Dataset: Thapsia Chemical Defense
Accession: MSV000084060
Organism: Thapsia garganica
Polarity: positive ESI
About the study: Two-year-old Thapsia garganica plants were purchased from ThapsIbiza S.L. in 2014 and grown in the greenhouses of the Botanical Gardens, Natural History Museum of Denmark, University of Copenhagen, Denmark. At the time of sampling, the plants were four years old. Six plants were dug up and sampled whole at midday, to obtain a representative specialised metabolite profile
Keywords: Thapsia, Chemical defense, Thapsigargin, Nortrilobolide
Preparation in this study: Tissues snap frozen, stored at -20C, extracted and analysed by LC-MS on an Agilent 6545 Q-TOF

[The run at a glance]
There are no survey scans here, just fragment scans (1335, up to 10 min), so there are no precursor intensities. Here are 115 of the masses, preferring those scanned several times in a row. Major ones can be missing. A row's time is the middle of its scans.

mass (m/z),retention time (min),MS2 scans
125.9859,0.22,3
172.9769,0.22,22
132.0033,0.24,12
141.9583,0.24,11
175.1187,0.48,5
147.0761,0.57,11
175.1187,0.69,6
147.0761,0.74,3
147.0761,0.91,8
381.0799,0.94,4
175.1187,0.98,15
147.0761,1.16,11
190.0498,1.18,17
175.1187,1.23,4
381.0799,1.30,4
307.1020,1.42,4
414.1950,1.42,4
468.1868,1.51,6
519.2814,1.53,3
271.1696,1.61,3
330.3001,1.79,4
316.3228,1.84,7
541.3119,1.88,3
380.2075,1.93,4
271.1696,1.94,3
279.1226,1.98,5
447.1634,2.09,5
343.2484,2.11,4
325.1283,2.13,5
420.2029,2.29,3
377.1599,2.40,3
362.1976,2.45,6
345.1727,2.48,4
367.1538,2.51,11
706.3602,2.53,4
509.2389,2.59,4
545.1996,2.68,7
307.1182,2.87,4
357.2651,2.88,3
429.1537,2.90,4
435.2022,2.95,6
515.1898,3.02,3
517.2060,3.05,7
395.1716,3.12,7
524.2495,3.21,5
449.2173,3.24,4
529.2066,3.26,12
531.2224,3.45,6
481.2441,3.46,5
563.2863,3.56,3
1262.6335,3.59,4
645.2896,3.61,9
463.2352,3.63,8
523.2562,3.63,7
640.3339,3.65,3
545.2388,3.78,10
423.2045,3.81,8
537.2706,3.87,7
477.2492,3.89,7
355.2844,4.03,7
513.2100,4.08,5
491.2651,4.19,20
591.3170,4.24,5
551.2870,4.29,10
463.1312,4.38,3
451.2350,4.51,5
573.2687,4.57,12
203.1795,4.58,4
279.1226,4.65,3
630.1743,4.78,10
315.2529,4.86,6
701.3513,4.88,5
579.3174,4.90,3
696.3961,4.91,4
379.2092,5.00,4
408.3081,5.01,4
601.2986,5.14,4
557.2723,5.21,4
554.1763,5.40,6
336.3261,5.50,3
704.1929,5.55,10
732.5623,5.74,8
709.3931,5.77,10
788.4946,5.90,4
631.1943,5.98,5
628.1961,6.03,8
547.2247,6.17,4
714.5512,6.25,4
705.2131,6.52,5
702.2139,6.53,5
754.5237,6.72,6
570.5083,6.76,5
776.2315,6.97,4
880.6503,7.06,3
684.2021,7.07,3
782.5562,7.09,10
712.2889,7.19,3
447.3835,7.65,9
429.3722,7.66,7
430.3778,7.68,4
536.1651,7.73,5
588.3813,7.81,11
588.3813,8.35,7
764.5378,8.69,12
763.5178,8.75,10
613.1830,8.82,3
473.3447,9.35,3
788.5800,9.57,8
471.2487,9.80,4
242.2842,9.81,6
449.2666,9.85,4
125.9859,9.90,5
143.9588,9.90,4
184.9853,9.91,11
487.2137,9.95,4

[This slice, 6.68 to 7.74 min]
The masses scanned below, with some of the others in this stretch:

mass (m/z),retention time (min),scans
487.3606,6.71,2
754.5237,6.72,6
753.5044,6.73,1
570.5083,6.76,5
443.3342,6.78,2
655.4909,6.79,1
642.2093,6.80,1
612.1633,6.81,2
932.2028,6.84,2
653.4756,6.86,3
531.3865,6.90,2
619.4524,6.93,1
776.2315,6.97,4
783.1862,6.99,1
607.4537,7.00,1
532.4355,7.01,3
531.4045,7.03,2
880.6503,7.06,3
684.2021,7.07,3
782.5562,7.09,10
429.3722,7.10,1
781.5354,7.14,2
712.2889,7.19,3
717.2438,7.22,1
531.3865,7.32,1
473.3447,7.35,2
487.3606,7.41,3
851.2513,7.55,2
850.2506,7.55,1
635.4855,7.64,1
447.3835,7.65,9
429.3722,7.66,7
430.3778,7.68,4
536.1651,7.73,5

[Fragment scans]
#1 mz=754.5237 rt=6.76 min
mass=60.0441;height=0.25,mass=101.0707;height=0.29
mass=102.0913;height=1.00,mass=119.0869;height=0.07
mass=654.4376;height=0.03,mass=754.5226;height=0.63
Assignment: Small ions: 102.0913 C5H12NO+, 101.0707 C4H9N2O+, 60.0441 C2H6NO+. No formula scored well. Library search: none.

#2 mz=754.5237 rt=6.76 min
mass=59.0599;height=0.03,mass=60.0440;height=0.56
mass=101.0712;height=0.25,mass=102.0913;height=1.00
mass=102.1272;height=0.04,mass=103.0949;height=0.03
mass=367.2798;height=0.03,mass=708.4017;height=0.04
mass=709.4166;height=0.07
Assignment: Small ions: 102.0913 C5H12NO+, 101.0712 C4H9N2O+, 60.0440 C2H6NO+. No formula scored well. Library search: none.

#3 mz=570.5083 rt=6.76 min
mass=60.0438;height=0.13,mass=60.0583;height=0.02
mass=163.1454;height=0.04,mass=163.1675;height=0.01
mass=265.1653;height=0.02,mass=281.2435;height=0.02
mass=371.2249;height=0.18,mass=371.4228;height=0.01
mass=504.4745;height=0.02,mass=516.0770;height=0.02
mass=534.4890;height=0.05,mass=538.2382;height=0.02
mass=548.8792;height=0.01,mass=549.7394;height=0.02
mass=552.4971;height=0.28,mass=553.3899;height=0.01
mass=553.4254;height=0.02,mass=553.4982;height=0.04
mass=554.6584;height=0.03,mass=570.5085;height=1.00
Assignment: Tentatively the lipid Cer 34:1;O4 (C34H67NO5, [M+H]+). Estimated probability 0.58.
Annotated peaks:
- 570.5085 = precursor
- 552.4971 = C34H66NO4+ loss of H2O
- 534.4890 = C34H64NO3+ loss of 2 H2O
- 504.4745 = C33H62NO2+
- 60.0438 = C2H6NO+

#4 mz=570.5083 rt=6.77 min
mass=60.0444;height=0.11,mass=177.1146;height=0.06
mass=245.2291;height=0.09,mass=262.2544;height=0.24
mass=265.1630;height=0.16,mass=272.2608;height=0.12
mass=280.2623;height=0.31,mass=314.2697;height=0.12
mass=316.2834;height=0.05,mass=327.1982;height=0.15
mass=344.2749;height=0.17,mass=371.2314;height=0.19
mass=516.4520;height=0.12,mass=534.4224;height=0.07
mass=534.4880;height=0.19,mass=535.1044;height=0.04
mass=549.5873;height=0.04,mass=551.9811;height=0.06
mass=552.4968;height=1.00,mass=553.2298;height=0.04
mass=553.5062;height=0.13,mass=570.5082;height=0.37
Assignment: Tentatively the lipid Cer 34:1;O4 (C34H67NO5, [M+H]+). Estimated probability 0.61.
Annotated peaks:
- 570.5082 = precursor
- 552.4968 = C34H66NO4+ loss of H2O
- 534.4880 = C34H64NO3+ loss of 2 H2O
- 516.4520 = C34H60O3+•
- 316.2834 = C18H38NO3+
- 314.2697 = C18H36NO3+
- 280.2623 = C18H34NO+
- 60.0444 = C2H6NO+

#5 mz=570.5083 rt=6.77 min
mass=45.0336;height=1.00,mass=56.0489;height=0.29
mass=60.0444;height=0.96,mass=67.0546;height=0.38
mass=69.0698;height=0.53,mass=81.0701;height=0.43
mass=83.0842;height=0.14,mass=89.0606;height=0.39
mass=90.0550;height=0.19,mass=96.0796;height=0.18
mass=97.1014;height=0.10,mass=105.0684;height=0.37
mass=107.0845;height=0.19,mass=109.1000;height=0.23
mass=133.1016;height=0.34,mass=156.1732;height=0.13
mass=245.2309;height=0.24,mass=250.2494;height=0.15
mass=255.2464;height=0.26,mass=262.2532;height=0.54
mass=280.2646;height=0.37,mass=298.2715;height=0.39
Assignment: Ion formula probably C34H68NO5+. Estimated probability 0.73.
Annotated peaks:
- 262.2532 = C18H32N+
- 133.1016 = C10H13+
- 109.1000 = C8H13+
- 107.0845 = C8H11+
- 97.1014 = C7H13+
- 96.0796 = C6H10N+
- 90.0550 = C3H8NO2+
- 81.0701 = C6H9+
- 69.0698 = C5H9+
- 67.0546 = C5H7+
- 60.0444 = C2H6NO+
- 56.0489 = C3H6N+
- 45.0336 = C2H5O+

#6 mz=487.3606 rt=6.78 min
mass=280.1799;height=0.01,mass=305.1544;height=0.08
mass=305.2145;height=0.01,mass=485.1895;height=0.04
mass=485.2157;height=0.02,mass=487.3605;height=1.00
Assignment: Ion formula probably C25H52NaO7+. This scan alone may not settle the call.

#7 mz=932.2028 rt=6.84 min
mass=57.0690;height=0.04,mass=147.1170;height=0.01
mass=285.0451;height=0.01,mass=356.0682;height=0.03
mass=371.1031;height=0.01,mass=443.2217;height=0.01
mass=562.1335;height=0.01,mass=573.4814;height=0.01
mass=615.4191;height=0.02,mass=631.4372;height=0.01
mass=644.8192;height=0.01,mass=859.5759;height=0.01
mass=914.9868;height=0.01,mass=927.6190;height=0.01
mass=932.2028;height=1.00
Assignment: Small ions: 147.1170 C11H15+, 57.0690 C4H9+. No formula scored well. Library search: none.

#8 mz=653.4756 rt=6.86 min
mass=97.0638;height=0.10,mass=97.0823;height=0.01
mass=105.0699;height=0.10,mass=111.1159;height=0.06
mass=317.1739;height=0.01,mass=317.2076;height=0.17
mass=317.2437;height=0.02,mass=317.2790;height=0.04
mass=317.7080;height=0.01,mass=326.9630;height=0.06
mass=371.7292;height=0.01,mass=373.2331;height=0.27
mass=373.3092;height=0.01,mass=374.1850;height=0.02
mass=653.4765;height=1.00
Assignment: Ion formula probably C39H66NaO6+.
Annotated peaks:
- 653.4765 = precursor
- 373.3092 = C25H41O2+
- 373.2331 = C21H34NaO4+
- 317.2790 = C20H38NaO+
- 317.2437 = C19H34NaO2+
- 317.2076 = C18H30NaO3+
- 317.1739 = C19H25O4+
- 111.1159 = C8H15+
- 105.0699 = C8H9+
- 97.0638 = C6H9O+

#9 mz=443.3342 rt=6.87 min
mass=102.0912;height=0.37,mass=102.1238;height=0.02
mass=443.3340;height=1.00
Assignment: Ion formula probably C23H48NaO6+. This scan alone may not settle the call.

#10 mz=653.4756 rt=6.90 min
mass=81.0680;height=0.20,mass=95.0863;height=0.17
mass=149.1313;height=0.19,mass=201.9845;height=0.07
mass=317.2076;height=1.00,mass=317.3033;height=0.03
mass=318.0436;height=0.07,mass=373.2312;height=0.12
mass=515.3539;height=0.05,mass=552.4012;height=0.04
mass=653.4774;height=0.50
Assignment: Ion formula probably C39H66NaO6+.
Annotated peaks:
- 653.4774 = precursor
- 317.2076 = C18H30NaO3+
- 149.1313 = C11H17+
- 95.0863 = C7H11+

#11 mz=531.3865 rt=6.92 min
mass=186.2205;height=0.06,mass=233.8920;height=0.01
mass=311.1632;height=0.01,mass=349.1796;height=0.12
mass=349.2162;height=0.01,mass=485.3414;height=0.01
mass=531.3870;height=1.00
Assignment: Ion formula probably C27H56NaO8+. This ion alone may not settle the call.

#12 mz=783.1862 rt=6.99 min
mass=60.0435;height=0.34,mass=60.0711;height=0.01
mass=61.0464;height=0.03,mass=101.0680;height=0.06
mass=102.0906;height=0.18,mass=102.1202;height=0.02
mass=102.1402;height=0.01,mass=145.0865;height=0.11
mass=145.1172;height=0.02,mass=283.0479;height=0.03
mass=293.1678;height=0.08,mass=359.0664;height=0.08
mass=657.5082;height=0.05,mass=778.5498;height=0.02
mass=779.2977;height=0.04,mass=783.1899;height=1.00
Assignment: Small ions: 145.0865 C7H13O3+, 60.0435 C2H6NO+. No formula scored well. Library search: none.

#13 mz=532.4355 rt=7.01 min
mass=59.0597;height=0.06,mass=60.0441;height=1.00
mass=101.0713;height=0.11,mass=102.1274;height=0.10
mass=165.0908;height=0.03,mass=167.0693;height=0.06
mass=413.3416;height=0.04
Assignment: Small ions: 102.1274 C6H16N+, 101.0713 C4H9N2O+, 60.0441 C2H6NO+, 59.0597 C2H7N2+. No formula scored well. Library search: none.

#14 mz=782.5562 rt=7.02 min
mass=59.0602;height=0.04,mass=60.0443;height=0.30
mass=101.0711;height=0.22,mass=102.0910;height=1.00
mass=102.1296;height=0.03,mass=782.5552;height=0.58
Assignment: Small ions: 101.0711 C4H9N2O+, 60.0443 C2H6NO+. No formula scored well. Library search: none.

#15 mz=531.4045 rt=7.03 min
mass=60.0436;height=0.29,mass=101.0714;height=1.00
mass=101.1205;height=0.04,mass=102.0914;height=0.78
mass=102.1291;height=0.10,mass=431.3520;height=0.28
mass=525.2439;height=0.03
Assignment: Small ions: 102.0914 C5H12NO+, 101.0714 C4H9N2O+, 60.0436 C2H6NO+. No formula scored well. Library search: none.

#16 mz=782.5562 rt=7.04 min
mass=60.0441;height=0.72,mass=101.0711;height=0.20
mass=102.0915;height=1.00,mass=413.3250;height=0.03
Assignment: Small ions: 102.0915 C5H12NO+, 101.0711 C4H9N2O+, 60.0441 C2H6NO+. No formula scored well. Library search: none.

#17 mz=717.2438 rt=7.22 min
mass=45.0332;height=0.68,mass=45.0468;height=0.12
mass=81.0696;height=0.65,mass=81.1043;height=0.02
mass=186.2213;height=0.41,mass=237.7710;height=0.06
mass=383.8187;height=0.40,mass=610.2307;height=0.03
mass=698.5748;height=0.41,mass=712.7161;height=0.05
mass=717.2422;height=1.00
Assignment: Small ions: 81.0696 C6H9+, 45.0332 C2H5O+. No formula scored well. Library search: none.

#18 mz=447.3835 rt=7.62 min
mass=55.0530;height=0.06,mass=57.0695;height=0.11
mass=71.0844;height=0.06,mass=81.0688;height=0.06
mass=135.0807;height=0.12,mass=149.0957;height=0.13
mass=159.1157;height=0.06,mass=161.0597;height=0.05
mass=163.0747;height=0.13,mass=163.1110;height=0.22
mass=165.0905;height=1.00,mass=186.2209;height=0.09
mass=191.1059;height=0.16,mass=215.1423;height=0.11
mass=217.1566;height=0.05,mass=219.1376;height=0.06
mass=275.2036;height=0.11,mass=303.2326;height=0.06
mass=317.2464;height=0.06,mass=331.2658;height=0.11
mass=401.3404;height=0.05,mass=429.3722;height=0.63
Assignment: Ion formula C29H51O3+; adduct and structure open. Estimated probability 1.00.
Annotated peaks:
- 429.3722 = C29H49O2+ loss of H2O
- 401.3404 = C27H45O2+ loss of C2H6O
- 317.2464 = C21H33O2+
- 303.2326 = C20H31O2+
- 219.1376 = C14H19O2+
- 215.1423 = C15H19O+
- 191.1059 = C12H15O2+
- 165.0905 = C10H13O2+
- 163.1110 = C11H15O+
- 163.0747 = C10H11O2+
- 161.0597 = C10H9O2+
- 159.1157 = C12H15+
- 149.0957 = C10H13O+
- 135.0807 = C9H11O+
- 81.0688 = C6H9+
- 71.0844 = C5H11+
- 57.0695 = C4H9+

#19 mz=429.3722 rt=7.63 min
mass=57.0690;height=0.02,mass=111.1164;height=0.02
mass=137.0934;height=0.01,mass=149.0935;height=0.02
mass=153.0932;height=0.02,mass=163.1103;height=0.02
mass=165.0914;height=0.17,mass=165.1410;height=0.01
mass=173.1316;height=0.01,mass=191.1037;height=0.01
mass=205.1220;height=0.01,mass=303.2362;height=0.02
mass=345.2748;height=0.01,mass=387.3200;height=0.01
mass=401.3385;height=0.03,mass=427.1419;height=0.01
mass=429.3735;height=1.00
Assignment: Ion formula C29H49O2+; adduct and structure open. Estimated probability 0.97.
Annotated peaks:
- 429.3735 = precursor
- 401.3385 = C27H45O2+ loss of C2H4
- 205.1220 = C13H17O2+
- 165.0914 = C10H13O2+
- 111.1164 = C8H15+
- 57.0690 = C4H9+

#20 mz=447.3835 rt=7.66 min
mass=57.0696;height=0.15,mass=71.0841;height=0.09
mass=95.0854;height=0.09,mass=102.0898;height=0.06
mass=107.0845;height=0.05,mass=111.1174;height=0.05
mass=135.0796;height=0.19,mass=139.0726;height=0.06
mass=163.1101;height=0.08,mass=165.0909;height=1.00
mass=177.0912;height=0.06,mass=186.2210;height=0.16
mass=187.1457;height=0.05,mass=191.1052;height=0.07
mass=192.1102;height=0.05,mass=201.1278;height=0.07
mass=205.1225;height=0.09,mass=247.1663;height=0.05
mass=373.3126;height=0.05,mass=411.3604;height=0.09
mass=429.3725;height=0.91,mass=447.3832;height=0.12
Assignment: Ion formula C29H51O3+; adduct and structure open. Estimated probability 1.00. Class: Prenol lipids.
Annotated peaks:
- 447.3832 = precursor
- 429.3725 = C29H49O2+ loss of H2O
- 411.3604 = C29H47O+ loss of 2 H2O
- 205.1225 = C13H17O2+
- 201.1278 = C14H17O+
- 191.1052 = C12H15O2+
- 177.0912 = C11H13O2+
- 165.0909 = C10H13O2+
- 135.0796 = C9H11O+
- 111.1174 = C8H15+
- 107.0845 = C8H11+
- 95.0854 = C7H11+
- 57.0696 = C4H9+

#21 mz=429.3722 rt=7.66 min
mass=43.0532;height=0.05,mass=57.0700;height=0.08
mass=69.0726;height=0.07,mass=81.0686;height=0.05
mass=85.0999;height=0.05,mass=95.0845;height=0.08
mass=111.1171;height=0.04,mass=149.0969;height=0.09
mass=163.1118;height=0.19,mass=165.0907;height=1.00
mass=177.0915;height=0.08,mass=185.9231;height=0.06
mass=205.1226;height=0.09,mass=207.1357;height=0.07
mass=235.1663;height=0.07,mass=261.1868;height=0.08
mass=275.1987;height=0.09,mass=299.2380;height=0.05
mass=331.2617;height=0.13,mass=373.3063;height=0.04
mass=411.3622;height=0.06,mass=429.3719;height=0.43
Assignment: Ion formula C29H49O2+; adduct and structure open. Estimated probability 0.99.
Annotated peaks:
- 429.3719 = precursor
- 411.3622 = C29H47O+ loss of H2O
- 331.2617 = C22H35O2+ loss of C7H14
- 275.1987 = C18H27O2+
- 205.1226 = C13H17O2+
- 177.0915 = C11H13O2+
- 165.0907 = C10H13O2+
- 163.1118 = C11H15O+
- 111.1171 = C8H15+
- 95.0845 = C7H11+
- 57.0700 = C4H9+
- 43.0532 = C3H7+

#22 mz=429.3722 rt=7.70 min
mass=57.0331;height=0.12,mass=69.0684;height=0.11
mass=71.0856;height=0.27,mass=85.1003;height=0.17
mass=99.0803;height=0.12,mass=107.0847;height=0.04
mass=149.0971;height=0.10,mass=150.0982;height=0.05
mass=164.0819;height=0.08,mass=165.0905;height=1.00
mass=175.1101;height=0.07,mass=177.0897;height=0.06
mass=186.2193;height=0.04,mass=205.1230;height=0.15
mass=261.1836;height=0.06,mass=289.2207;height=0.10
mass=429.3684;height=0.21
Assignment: Ion formula C29H49O2+; adduct and structure open. Estimated probability 0.99.
Annotated peaks:
- 429.3684 = precursor
- 261.1836 = C17H25O2+
- 177.0897 = C11H13O2+
- 165.0905 = C10H13O2+
- 107.0847 = C8H11+
- 99.0803 = C6H11O+
- 85.1003 = C6H13+
- 71.0856 = C5H11+
- 57.0331 = C3H5O+

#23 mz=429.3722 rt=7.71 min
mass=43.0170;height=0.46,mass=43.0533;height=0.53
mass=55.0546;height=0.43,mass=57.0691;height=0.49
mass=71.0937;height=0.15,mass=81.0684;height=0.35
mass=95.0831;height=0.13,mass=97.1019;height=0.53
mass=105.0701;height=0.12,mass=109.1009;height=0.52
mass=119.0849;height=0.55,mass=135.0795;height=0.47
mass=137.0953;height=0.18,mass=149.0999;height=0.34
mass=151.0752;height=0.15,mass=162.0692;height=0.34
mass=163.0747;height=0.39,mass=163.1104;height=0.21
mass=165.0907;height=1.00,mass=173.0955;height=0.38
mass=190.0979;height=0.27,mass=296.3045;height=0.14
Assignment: Ion formula C29H49O2+; adduct and structure open. Estimated probability 0.98.
Annotated peaks:
- 190.0979 = C12H14O2+•
- 173.0955 = C12H13O+
- 165.0907 = C10H13O2+
- 163.1104 = C11H15O+
- 163.0747 = C10H11O2+
- 151.0752 = C9H11O2+
- 137.0953 = C9H13O+
- 135.0795 = C9H11O+
- 119.0849 = C9H11+
- 109.1009 = C8H13+
- 105.0701 = C8H9+
- 97.1019 = C7H13+
- 57.0691 = C4H9+
- 55.0546 = C4H7+
- 43.0533 = C3H7+
- 43.0170 = C2H3O+

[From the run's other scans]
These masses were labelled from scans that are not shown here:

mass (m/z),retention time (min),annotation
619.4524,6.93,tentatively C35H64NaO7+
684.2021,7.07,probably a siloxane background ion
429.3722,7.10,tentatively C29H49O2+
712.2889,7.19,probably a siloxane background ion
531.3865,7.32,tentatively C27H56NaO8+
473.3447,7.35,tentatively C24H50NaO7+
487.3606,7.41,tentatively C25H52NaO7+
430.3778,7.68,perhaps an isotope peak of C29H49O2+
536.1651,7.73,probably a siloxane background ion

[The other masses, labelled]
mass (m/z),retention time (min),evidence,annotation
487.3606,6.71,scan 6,tentatively C25H52NaO7+
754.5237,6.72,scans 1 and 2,unassigned
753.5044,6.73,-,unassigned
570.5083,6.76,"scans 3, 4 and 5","tentatively Cer 34:1;O4, C34H67NO5 [M+H]+"
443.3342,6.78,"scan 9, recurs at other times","tentatively C23H48NaO6+ (perhaps background, or a peak's tail)"
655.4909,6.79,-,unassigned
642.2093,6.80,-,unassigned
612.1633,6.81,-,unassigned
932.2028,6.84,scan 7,unassigned
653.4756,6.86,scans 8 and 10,tentatively C39H66NaO6+
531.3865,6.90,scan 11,tentatively C27H56NaO8+
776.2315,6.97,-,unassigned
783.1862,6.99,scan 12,unassigned
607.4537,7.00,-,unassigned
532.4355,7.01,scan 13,unassigned
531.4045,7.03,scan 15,unassigned
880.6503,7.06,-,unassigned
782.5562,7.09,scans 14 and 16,unassigned
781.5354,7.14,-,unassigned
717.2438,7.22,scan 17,unassigned
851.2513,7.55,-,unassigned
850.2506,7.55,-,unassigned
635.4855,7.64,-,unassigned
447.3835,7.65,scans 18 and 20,C29H51O3+
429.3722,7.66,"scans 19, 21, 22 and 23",C29H49O2+